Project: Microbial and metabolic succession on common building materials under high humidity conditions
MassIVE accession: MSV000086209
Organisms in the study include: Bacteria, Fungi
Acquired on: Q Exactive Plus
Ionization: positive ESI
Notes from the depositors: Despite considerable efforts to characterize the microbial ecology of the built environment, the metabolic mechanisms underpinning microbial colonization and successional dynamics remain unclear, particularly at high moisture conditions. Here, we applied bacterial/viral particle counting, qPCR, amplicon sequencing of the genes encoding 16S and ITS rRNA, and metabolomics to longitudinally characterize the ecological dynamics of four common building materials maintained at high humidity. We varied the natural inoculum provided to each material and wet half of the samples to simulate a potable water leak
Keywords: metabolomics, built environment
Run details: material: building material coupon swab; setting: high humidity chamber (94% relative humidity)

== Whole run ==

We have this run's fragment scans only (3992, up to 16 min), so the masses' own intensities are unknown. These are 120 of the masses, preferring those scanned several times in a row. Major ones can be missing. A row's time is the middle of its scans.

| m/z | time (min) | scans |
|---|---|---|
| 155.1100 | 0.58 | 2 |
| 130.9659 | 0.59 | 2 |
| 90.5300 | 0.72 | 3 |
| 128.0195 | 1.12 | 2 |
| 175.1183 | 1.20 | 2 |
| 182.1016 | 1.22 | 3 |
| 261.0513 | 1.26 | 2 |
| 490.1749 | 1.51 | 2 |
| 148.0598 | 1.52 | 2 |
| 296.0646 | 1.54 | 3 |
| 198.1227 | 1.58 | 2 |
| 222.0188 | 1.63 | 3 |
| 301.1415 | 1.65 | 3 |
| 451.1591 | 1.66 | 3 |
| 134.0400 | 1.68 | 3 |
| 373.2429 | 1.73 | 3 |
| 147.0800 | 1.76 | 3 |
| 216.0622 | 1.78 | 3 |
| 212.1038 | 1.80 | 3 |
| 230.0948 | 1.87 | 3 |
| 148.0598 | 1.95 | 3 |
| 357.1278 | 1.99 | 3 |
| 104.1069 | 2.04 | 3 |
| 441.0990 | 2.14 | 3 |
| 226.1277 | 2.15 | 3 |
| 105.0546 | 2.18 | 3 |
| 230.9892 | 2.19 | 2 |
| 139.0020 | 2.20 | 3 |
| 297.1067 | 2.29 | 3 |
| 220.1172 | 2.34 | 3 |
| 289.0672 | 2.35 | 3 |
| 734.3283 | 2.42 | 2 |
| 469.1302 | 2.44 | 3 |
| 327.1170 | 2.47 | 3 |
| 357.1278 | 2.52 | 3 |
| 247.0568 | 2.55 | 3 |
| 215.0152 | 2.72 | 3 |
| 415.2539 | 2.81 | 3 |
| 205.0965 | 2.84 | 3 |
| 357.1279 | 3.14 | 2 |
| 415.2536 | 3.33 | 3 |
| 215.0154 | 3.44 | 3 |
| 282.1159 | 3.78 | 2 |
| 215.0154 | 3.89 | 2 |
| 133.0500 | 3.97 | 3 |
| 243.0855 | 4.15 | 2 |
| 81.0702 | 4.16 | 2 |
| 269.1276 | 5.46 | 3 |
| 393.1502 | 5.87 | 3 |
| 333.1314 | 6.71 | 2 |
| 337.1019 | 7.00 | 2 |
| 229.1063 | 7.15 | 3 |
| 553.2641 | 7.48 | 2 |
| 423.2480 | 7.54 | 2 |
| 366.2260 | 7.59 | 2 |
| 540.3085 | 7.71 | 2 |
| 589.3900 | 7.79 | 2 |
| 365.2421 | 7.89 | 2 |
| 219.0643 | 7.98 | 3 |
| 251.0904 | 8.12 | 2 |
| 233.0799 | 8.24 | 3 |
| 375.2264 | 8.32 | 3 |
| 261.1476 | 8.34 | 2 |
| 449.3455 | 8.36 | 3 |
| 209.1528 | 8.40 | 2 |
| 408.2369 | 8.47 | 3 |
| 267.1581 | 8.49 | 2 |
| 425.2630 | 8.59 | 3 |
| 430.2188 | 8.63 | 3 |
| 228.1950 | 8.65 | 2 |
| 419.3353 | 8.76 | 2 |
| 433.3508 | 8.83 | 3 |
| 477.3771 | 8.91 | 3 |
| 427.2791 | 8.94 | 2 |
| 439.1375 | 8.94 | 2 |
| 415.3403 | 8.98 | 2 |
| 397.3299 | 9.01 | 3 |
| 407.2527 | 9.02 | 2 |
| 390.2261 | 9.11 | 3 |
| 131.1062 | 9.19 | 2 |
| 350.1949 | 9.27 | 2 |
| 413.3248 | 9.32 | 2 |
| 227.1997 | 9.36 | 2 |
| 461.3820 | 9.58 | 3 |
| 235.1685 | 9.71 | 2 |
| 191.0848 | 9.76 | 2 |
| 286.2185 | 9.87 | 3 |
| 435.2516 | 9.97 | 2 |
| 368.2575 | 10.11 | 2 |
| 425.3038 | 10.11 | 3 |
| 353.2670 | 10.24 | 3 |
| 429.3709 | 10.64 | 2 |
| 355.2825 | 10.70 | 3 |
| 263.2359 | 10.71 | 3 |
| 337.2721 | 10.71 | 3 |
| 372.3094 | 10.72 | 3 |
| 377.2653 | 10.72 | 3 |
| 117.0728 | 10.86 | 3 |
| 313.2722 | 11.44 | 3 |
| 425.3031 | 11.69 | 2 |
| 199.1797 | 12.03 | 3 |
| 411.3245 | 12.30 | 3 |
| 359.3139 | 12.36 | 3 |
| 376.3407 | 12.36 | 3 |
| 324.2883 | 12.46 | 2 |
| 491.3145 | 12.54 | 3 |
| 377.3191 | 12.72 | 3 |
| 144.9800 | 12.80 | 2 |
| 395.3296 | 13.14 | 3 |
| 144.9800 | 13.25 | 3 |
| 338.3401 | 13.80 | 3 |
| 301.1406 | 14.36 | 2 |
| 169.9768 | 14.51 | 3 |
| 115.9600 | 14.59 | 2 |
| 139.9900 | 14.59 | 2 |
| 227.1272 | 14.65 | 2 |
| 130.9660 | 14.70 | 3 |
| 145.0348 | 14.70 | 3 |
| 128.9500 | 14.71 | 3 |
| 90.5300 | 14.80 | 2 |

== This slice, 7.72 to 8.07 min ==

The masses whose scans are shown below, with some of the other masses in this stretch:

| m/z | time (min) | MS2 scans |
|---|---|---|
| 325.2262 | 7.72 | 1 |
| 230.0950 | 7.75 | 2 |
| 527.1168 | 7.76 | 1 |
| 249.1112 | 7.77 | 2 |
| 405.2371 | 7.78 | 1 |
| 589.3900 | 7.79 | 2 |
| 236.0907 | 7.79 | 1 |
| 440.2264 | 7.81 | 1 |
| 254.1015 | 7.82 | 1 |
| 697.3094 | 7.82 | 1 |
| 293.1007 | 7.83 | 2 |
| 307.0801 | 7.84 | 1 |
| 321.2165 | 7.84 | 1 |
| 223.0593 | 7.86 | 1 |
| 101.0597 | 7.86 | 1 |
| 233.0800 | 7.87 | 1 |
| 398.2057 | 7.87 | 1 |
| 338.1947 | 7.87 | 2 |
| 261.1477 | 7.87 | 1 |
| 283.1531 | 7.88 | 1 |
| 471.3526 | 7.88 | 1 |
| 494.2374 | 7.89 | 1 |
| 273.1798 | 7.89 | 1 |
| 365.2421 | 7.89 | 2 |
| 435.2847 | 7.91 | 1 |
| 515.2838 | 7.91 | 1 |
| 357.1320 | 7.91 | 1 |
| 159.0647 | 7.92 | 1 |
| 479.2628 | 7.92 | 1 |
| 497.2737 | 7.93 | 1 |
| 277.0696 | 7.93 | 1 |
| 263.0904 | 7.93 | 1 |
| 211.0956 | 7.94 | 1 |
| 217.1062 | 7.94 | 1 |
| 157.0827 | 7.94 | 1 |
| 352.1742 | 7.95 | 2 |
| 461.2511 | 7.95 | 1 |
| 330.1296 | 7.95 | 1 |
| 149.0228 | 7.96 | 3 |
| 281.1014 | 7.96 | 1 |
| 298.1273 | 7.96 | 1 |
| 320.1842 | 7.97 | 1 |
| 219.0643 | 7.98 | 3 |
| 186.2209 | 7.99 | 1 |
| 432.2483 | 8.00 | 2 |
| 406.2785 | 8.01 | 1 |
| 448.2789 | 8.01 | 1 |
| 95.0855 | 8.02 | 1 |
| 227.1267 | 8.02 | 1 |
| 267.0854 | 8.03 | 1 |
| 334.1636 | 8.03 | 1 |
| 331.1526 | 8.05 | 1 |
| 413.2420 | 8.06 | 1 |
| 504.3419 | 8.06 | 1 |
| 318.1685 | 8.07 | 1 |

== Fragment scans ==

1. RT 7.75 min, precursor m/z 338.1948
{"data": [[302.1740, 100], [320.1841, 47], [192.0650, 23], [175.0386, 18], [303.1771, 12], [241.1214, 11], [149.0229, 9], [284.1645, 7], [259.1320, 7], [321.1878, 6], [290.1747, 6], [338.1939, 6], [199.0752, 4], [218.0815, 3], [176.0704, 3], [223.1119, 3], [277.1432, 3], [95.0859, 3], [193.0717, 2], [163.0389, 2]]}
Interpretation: C18H28NO5+; most likely C18H27NO5 as [M+H]+. No structure assigned. Confidence 0.96.
Peak assignments: 149.0229 = C8H5O3+; 175.0386 = C10H7O3+; 192.0650 = C10H10NO3+; 241.1214 = C16H17O2+; 259.1320 = C16H19O3+; 284.1645 = C18H22NO2+; 290.1747 = C17H24NO3+; 302.1740 = C18H24NO3+; 320.1841 = C18H26NO4+; 338.1939 = C18H28NO5+ precursor

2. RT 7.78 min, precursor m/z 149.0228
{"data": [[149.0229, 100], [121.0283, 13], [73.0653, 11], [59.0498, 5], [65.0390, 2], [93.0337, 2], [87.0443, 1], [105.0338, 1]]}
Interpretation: The ion is C8H5O3+. May be an in-source fragment.

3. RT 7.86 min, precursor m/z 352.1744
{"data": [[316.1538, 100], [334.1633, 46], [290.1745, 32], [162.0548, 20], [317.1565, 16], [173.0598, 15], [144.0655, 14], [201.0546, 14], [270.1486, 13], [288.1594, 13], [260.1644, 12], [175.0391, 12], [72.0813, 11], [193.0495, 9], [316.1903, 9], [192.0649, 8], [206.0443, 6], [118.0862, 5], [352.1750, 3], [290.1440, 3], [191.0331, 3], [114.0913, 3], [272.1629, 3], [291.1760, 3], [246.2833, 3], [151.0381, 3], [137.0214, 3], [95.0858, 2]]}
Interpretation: Ion formula probably C18H26NO6+. A better scan would help confirm this. Confidence 0.81.
Peak assignments: 72.0813 = C4H10N+; 118.0862 = C5H12NO2+; 144.0655 = C6H10NO3+; 162.0548 = C9H8NO2+; 173.0598 = C11H9O2+; 175.0391 = C10H7O3+; 192.0649 = C10H10NO3+; 193.0495 = C10H9O4+; 206.0443 = C10H8NO4+; 260.1644 = C16H22NO2+; 270.1486 = C17H20NO2+; 288.1594 = C17H22NO3+; 290.1745 = C17H24NO3+; 316.1538 = C18H22NO4+; 334.1633 = C18H24NO5+; 352.1750 = C18H26NO6+ precursor

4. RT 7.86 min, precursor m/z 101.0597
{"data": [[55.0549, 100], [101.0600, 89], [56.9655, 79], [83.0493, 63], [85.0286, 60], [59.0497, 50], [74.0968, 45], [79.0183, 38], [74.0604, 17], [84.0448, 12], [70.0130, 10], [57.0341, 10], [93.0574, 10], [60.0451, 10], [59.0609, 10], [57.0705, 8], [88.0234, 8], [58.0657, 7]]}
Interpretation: C5H9O2+; most likely C5H8O2 as [M+H]+. No structure assigned. Confidence 0.97.
Peak assignments: 55.0549 = C4H7+; 57.0341 = C3H5O+; 57.0705 = C4H9+; 59.0497 = C3H7O+; 83.0493 = C5H7O+; 85.0286 = C4H5O2+; 101.0600 = C5H9O2+ precursor
Structure candidates for C5H8O2 [M+H]+, most likely first: Acetylacetone, CC(=O)CC(C)=O (0.35); 4-Oxopentanal, CC(=O)CCC=O (0.10); Glutaraldehyde, O=CCCCC=O (0.09); not listed (0.46)

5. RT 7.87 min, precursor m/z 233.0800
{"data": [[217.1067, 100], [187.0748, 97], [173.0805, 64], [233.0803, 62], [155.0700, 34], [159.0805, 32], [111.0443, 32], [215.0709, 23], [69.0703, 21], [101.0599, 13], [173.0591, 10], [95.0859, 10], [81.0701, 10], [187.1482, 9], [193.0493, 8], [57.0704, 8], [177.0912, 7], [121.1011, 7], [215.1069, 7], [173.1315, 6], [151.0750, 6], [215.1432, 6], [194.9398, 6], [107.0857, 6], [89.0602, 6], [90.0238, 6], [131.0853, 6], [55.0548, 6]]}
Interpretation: C13H13O4+; most likely C13H12O4 as [M+H]+. No structure assigned. Confidence 0.92.
Peak assignments: 55.0548 = C4H7+; 69.0703 = C5H9+; 81.0701 = C6H9+; 101.0599 = C5H9O2+; 111.0443 = C6H7O2+; 131.0853 = C10H11+; 151.0750 = C9H11O2+; 159.0805 = C11H11O+; 173.0591 = C11H9O2+; 177.0912 = C11H13O2+; 187.0748 = C12H11O2+; 193.0493 = C10H9O4+; 215.0709 = C13H11O3+; 233.0803 = C13H13O4+ precursor

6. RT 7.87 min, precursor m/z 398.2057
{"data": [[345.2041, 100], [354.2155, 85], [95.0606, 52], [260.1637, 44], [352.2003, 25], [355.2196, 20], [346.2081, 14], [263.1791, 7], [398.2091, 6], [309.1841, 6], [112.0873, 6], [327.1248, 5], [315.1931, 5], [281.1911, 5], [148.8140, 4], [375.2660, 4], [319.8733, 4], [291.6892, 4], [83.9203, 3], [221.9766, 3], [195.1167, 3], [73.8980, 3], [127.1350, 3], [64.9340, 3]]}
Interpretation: C22H28N3O4+; most likely C22H27N3O4 as [M+H]+. No structure assigned. Confidence 0.71.
Peak assignments: 95.0606 = C5H7N2+; 112.0873 = C5H10N3+; 260.1637 = C16H22NO2+; 263.1791 = C20H23+; 309.1841 = C21H25O2+; 345.2041 = C19H27N3O3+•; 352.2003 = C21H26N3O2+; 398.2091 = C22H28N3O4+ precursor

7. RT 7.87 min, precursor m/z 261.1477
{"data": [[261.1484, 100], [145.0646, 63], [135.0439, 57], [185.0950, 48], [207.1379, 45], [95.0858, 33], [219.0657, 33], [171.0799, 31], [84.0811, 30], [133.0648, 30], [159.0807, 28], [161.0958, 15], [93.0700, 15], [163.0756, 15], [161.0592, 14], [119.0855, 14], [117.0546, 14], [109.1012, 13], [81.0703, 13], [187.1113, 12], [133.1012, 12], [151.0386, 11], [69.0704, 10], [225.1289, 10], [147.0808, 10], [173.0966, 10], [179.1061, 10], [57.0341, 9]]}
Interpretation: Fragments with one fitting formula: 133.1012 C10H13+, 119.0855 C9H11+, 117.0546 C5H9O3+, 109.1012 C8H13+, 95.0858 C7H11+, 93.0700 C7H9+, 84.0811 C5H10N+, 81.0703 C6H9+, 69.0704 C5H9+, 57.0341 C3H5O+.

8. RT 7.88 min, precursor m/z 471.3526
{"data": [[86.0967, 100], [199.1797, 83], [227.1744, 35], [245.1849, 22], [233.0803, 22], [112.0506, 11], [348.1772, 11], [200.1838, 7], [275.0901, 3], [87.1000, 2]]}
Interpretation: C24H47N4O5+; most likely C24H46N4O5 as [M+H]+. No structure assigned. Confidence 0.96.
Peak assignments: 86.0967 = C5H12N+; 112.0506 = C4H6N3O+; 199.1797 = C11H23N2O+; 227.1744 = C12H23N2O2+; 233.0803 = C13H13O4+; 245.1849 = C12H25N2O3+

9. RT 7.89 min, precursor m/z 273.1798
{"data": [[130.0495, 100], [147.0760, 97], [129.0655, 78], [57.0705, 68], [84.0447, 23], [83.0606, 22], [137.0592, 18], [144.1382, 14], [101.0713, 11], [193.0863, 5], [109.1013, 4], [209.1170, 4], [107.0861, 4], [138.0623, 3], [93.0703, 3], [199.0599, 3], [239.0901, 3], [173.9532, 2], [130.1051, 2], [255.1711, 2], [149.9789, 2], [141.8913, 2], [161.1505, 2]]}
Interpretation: Level 2: C13H24N2O4 | [M+H]+ | CCCCCCCC(=O)NC(CCC(N)=O)C(=O)O.
Peak assignments: 57.0705 = C4H9+; 83.0606 = C4H7N2+; 84.0447 = C4H6NO+; 101.0713 = C4H9N2O+; 109.1013 = C8H13+; 129.0655 = C5H9N2O2+; 130.0495 = C5H8NO3+; 144.1382 = C8H18NO+; 147.0760 = C5H11N2O3+; 255.1711 = C13H23N2O3+

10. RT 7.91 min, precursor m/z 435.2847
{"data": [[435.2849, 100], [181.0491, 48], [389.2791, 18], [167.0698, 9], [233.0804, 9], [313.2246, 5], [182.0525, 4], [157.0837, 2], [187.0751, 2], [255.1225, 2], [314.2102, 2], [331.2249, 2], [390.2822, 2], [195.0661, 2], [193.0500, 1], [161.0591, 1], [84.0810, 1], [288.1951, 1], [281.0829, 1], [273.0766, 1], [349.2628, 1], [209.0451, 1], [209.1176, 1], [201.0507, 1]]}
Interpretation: Tentative formulas, best first: C24H39N2O5+, score 0.72. If right, neutral C24H38N2O5, [M+H]+. Under C24H39N2O5+: fragment formulas: 389.2791 C23H37N2O3+, 233.0804 C13H13O4+, 181.0491 C9H9O4+, 167.0698 C9H11O3+.

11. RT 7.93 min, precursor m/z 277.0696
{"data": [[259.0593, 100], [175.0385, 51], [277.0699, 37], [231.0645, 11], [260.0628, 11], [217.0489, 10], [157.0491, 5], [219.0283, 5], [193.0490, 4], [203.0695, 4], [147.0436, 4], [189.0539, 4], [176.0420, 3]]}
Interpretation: The ion is C14H13O6+. Confidence 1.00.
Peak assignments: 147.0436 = C9H7O2+; 157.0491 = C7H9O4+; 175.0385 = C10H7O3+; 193.0490 = C10H9O4+; 203.0695 = C12H11O3+; 217.0489 = C12H9O4+; 219.0283 = C11H7O5+; 231.0645 = C13H11O4+; 259.0593 = C14H11O5+; 277.0699 = C14H13O6+ precursor

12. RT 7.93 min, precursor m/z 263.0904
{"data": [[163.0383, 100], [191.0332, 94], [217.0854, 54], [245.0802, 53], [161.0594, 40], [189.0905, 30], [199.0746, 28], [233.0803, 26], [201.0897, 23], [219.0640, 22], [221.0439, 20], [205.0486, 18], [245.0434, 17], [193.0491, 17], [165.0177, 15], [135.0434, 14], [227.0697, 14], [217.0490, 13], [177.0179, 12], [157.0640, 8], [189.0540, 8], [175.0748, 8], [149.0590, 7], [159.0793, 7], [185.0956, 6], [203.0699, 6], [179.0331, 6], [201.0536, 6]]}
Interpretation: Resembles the [M+H-H2O]+ spectrum of 3-(2,4-dihydroxypentyl)-8-hydroxy-6-methoxyisochromen-1-one (COc1cc(O)c2c(=O)oc(CC(O)CC(C)O)cc2c1, m/z 277.1071); the precursor differs by -CH2. (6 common, 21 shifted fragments) That gives C14H15O5+. The scaffold is a hypothesis.
Peak assignments: 135.0434 = C8H7O2+; 149.0590 = C9H9O2+; 161.0594 = C10H9O2+; 163.0383 = C9H7O3+; 165.0177 = C8H5O4+; 175.0748 = C11H11O2+; 177.0179 = C9H5O4+; 179.0331 = C9H7O4+; 185.0956 = C13H13O+; 189.0540 = C11H9O3+; 189.0905 = C12H13O2+; 191.0332 = C10H7O4+; 193.0491 = C10H9O4+; 199.0746 = C13H11O2+; 201.0536 = C12H9O3+; 203.0699 = C12H11O3+; 205.0486 = C11H9O4+; 217.0854 = C13H13O3+; 219.0640 = C12H11O4+; 221.0439 = C11H9O5+; 227.0697 = C14H11O3+; 233.0803 = C13H13O4+; 245.0802 = C14H13O4+

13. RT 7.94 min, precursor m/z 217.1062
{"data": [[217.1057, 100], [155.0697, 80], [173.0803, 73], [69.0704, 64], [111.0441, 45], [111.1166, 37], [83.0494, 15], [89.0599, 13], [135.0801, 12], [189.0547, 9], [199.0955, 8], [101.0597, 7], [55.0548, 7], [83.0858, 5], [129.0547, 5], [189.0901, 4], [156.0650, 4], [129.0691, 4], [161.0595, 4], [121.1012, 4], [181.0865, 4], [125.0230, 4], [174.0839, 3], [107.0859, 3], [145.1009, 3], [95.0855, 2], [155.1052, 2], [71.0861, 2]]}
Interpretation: The ion is C10H17O5+. Confidence 0.93.
Peak assignments: 55.0548 = C4H7+; 69.0704 = C5H9+; 83.0494 = C5H7O+; 83.0858 = C6H11+; 89.0599 = C4H9O2+; 101.0597 = C5H9O2+; 111.0441 = C6H7O2+; 111.1166 = C8H15+; 121.1012 = C9H13+; 129.0547 = C6H9O3+; 135.0801 = C9H11O+; 155.0697 = C8H11O3+; 173.0803 = C8H13O4+; 181.0865 = C10H13O3+; 199.0955 = C10H15O4+; 217.1057 = C10H17O5+ precursor

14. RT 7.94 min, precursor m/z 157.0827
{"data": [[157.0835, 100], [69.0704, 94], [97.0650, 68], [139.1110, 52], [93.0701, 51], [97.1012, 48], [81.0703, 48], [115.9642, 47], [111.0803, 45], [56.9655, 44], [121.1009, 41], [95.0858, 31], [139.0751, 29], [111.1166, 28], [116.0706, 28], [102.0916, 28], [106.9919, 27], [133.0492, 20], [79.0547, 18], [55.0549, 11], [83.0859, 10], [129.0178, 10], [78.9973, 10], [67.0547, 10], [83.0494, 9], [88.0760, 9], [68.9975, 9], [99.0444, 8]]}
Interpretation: Ion formula probably C6H14NaO3+. A better scan would help confirm this. Some main peaks are unassigned, so the spectrum may be mixed.

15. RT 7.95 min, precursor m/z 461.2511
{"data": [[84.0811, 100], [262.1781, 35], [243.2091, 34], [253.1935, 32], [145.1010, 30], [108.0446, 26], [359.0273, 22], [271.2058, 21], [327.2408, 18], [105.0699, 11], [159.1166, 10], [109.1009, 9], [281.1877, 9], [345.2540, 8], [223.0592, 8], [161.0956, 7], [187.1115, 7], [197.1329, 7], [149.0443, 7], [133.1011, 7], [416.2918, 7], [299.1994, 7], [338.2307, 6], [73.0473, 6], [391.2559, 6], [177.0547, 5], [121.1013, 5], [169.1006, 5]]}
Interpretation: Fragments with one fitting formula: 169.1006 C13H13+, 159.1166 C12H15+, 145.1010 C11H13+, 133.1011 C10H13+, 121.1013 C9H13+, 109.1009 C8H13+, 108.0446 C6H6NO+, 105.0699 C8H9+, 84.0811 C5H10N+.

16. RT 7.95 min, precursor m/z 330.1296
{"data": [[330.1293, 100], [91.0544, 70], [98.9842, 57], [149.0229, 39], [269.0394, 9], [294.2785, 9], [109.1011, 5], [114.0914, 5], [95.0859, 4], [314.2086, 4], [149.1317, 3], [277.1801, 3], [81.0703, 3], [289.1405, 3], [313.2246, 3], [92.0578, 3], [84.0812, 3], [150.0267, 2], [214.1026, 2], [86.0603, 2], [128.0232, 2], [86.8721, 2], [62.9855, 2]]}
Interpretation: C16H21NNaO5+; most likely C16H21NO5 as [M+Na]+. No structure assigned. Another ion of the same compound would help confirm this. Confidence 0.81.
Peak assignments: 81.0703 = C6H9+; 91.0544 = C7H7+; 95.0859 = C7H11+; 109.1011 = C8H13+; 114.0914 = C6H12NO+; 149.0229 = C8H5O3+; 149.1317 = C11H17+; 330.1293 = C16H21NNaO5+ precursor

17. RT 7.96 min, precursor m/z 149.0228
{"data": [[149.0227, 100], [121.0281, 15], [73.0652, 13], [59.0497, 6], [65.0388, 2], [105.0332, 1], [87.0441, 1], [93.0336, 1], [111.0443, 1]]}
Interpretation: The ion is C8H5O3+. May be an in-source fragment.

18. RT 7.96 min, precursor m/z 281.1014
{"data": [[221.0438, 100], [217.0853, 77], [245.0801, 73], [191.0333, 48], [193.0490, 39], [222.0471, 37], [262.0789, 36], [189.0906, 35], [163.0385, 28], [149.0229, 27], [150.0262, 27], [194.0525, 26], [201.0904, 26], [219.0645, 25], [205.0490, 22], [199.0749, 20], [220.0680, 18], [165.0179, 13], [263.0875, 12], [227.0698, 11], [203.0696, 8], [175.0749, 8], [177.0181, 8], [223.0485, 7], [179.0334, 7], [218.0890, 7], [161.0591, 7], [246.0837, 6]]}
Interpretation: Tentatively CC(O)CC(O)Cc1cc2cc(O)cc(O)c2c(=O)o1 (C14H16O6, [M+H]+). Confidence 0.57. Class: Isocoumarins and derivatives.
Peak assignments: 149.0229 = C8H5O3+; 161.0591 = C10H9O2+; 163.0385 = C9H7O3+; 165.0179 = C8H5O4+; 175.0749 = C11H11O2+; 177.0181 = C9H5O4+; 179.0334 = C9H7O4+; 189.0906 = C12H13O2+; 191.0333 = C10H7O4+; 193.0490 = C10H9O4+; 199.0749 = C13H11O2+; 201.0904 = C13H13O2+; 203.0696 = C12H11O3+; 205.0490 = C11H9O4+; 217.0853 = C13H13O3+; 219.0645 = C12H11O4+; 221.0438 = C11H9O5+; 227.0698 = C14H11O3+; 245.0801 = C14H13O4+
Structure candidates for C14H16O6 [M+H]+, most likely first: CC(O)CC(O)Cc1cc2cc(O)cc(O)c2c(=O)o1 (0.57); not listed (0.43)

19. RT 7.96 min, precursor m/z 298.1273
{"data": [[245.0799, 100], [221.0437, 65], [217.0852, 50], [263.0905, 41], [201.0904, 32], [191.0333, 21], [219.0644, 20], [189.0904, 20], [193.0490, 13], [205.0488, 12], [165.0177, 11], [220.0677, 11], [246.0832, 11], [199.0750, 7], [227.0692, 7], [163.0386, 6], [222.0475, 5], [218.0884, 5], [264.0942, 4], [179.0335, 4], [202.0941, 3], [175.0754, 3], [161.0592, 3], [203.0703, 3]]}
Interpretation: Comes out with scan 18, and together they fit one molecule, C14H16O6, as [M+H]+ there and [M+NH4]+ here. The ion is then C14H20NO6+.
Peak assignments: 163.0386 = C9H7O3+; 165.0177 = C8H5O4+; 189.0904 = C12H13O2+; 193.0490 = C10H9O4+; 199.0750 = C13H11O2+; 201.0904 = C13H13O2+; 205.0488 = C11H9O4+; 217.0852 = C13H13O3+; 219.0644 = C12H11O4+; 221.0437 = C11H9O5+; 227.0692 = C14H11O3+; 245.0799 = C14H13O4+; 263.0905 = C14H15O5+
Structure candidates for C14H16O6 [M+NH4]+, most likely first: CC(O)CC(O)Cc1cc2cc(O)cc(O)c2c(=O)o1 (0.49); not listed (0.51)

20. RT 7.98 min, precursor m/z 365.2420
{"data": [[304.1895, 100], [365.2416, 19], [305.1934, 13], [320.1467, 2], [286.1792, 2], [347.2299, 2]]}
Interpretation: C20H33N2O4+; most likely C20H32N2O4 as [M+H]+. No structure assigned. Confidence 0.81.
Peak assignments: 304.1895 = C18H26NO3+; 365.2416 = C20H33N2O4+ precursor

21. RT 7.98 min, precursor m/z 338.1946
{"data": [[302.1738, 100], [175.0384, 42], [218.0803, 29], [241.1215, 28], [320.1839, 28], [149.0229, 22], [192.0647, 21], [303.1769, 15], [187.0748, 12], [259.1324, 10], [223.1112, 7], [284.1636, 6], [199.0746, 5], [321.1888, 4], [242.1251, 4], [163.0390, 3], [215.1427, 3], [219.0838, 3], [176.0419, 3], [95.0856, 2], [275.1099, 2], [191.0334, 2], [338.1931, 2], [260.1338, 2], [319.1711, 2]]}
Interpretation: C18H28NO5+; most likely C18H27NO5 as [M+H]+. No structure assigned. Confidence 0.95.
Peak assignments: 149.0229 = C8H5O3+; 175.0384 = C10H7O3+; 192.0647 = C10H10NO3+; 223.1112 = C16H15O+; 241.1215 = C16H17O2+; 259.1324 = C16H19O3+; 284.1636 = C18H22NO2+; 302.1738 = C18H24NO3+; 338.1931 = C18H28NO5+ precursor

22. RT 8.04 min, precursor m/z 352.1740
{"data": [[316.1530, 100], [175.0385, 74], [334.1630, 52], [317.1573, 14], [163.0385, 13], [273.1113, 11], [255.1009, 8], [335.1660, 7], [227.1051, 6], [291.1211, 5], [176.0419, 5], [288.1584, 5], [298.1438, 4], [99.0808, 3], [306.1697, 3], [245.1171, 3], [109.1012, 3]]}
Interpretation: C18H26NO6+; most likely C18H25NO6 as [M+H]+. No structure assigned. Confidence 0.79.
Peak assignments: 163.0385 = C9H7O3+; 175.0385 = C10H7O3+; 255.1009 = C16H15O3+; 273.1113 = C16H17O4+; 288.1584 = C17H22NO3+; 298.1438 = C18H20NO3+; 316.1530 = C18H22NO4+

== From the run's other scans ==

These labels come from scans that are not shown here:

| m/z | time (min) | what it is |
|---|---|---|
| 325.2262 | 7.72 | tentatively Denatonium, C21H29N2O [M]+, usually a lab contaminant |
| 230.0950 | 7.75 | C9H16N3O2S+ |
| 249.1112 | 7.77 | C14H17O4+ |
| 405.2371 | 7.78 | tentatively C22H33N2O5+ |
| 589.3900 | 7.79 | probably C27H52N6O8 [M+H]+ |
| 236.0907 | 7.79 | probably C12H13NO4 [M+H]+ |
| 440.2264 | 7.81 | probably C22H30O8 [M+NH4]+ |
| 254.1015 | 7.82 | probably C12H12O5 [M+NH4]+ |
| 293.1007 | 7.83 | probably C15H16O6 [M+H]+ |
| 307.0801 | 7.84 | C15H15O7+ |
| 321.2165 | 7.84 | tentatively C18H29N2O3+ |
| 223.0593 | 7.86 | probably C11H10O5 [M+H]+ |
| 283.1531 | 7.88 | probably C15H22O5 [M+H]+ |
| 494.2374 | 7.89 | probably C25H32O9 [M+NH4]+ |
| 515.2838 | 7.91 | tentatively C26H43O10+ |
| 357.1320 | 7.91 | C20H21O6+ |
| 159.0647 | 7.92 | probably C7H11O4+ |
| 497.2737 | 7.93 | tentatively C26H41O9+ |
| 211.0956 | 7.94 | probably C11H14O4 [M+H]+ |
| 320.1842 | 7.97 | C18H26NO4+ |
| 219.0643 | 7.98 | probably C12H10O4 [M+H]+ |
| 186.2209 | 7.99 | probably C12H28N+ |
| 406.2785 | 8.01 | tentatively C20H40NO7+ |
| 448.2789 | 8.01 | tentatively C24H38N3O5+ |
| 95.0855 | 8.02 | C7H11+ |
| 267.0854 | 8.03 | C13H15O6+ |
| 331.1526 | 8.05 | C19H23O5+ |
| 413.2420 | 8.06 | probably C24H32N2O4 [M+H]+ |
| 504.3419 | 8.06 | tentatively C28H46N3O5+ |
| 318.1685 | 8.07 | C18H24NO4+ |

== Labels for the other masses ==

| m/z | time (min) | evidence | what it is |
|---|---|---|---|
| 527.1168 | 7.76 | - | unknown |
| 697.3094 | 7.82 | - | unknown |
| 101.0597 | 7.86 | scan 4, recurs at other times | probably C5H8O2 [M+H]+ (perhaps background, or a peak's tail) |
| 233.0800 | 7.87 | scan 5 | probably C13H12O4 [M+H]+ |
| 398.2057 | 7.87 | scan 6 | probably C22H27N3O4 [M+H]+ |
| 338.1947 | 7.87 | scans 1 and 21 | probably C18H27NO5 [M+H]+ |
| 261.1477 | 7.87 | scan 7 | unknown |
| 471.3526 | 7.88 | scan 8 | probably C24H46N4O5 [M+H]+ |
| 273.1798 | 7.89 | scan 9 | putatively CCCCCCCC(=O)NC(CCC(N)=O)C(=O)O, C13H24N2O4 [M+H]+ |
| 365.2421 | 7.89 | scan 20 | probably C20H32N2O4 [M+H]+ |
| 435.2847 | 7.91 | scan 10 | unknown |
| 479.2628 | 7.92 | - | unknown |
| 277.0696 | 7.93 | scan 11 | C14H13O6+ |
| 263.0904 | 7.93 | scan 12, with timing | probably [M+H-H2O]+ of the molecule that gives 281.1014 (tentatively CC(O)CC(O)Cc1cc2cc(O)cc(O)c2c(=O)o1) |
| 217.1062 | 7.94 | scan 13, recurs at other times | C10H17O5+ (perhaps background, or a peak's tail) |
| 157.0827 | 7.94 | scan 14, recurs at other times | tentatively C6H14NaO3+ (the spectrum may be mixed) (perhaps background, or a peak's tail) |
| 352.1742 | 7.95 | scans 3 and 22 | probably C18H25NO6 [M+H]+ |
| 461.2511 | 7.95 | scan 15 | unknown |
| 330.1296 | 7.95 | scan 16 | probably C16H21NO5 [M+Na]+ |
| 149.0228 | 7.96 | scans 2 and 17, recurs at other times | probably C8H5O3+ (perhaps background, or a peak's tail) |
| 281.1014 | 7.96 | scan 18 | tentatively CC(O)CC(O)Cc1cc2cc(O)cc(O)c2c(=O)o1, C14H16O6 [M+H]+ |
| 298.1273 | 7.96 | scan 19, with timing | probably [M+NH4]+ of the molecule that gives 281.1014 (tentatively CC(O)CC(O)Cc1cc2cc(O)cc(O)c2c(=O)o1) |
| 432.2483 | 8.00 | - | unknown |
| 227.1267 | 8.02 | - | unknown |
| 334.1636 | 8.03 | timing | probably [M+H-H2O]+ of the molecule that gives 352.1742 (C18H25NO6) |

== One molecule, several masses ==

- At 7.95 min, 2 masses probably come from one molecule, C18H25NO6: 352.1742 [M+H]+ and 334.1636 [M+H-H2O]+.
- At 7.96 min, 3 masses probably come from one molecule, tentatively CC(O)CC(O)Cc1cc2cc(O)cc(O)c2c(=O)o1 (C14H16O6): 281.1014 [M+H]+, 298.1273 [M+NH4]+ and 263.0904 [M+H-H2O]+.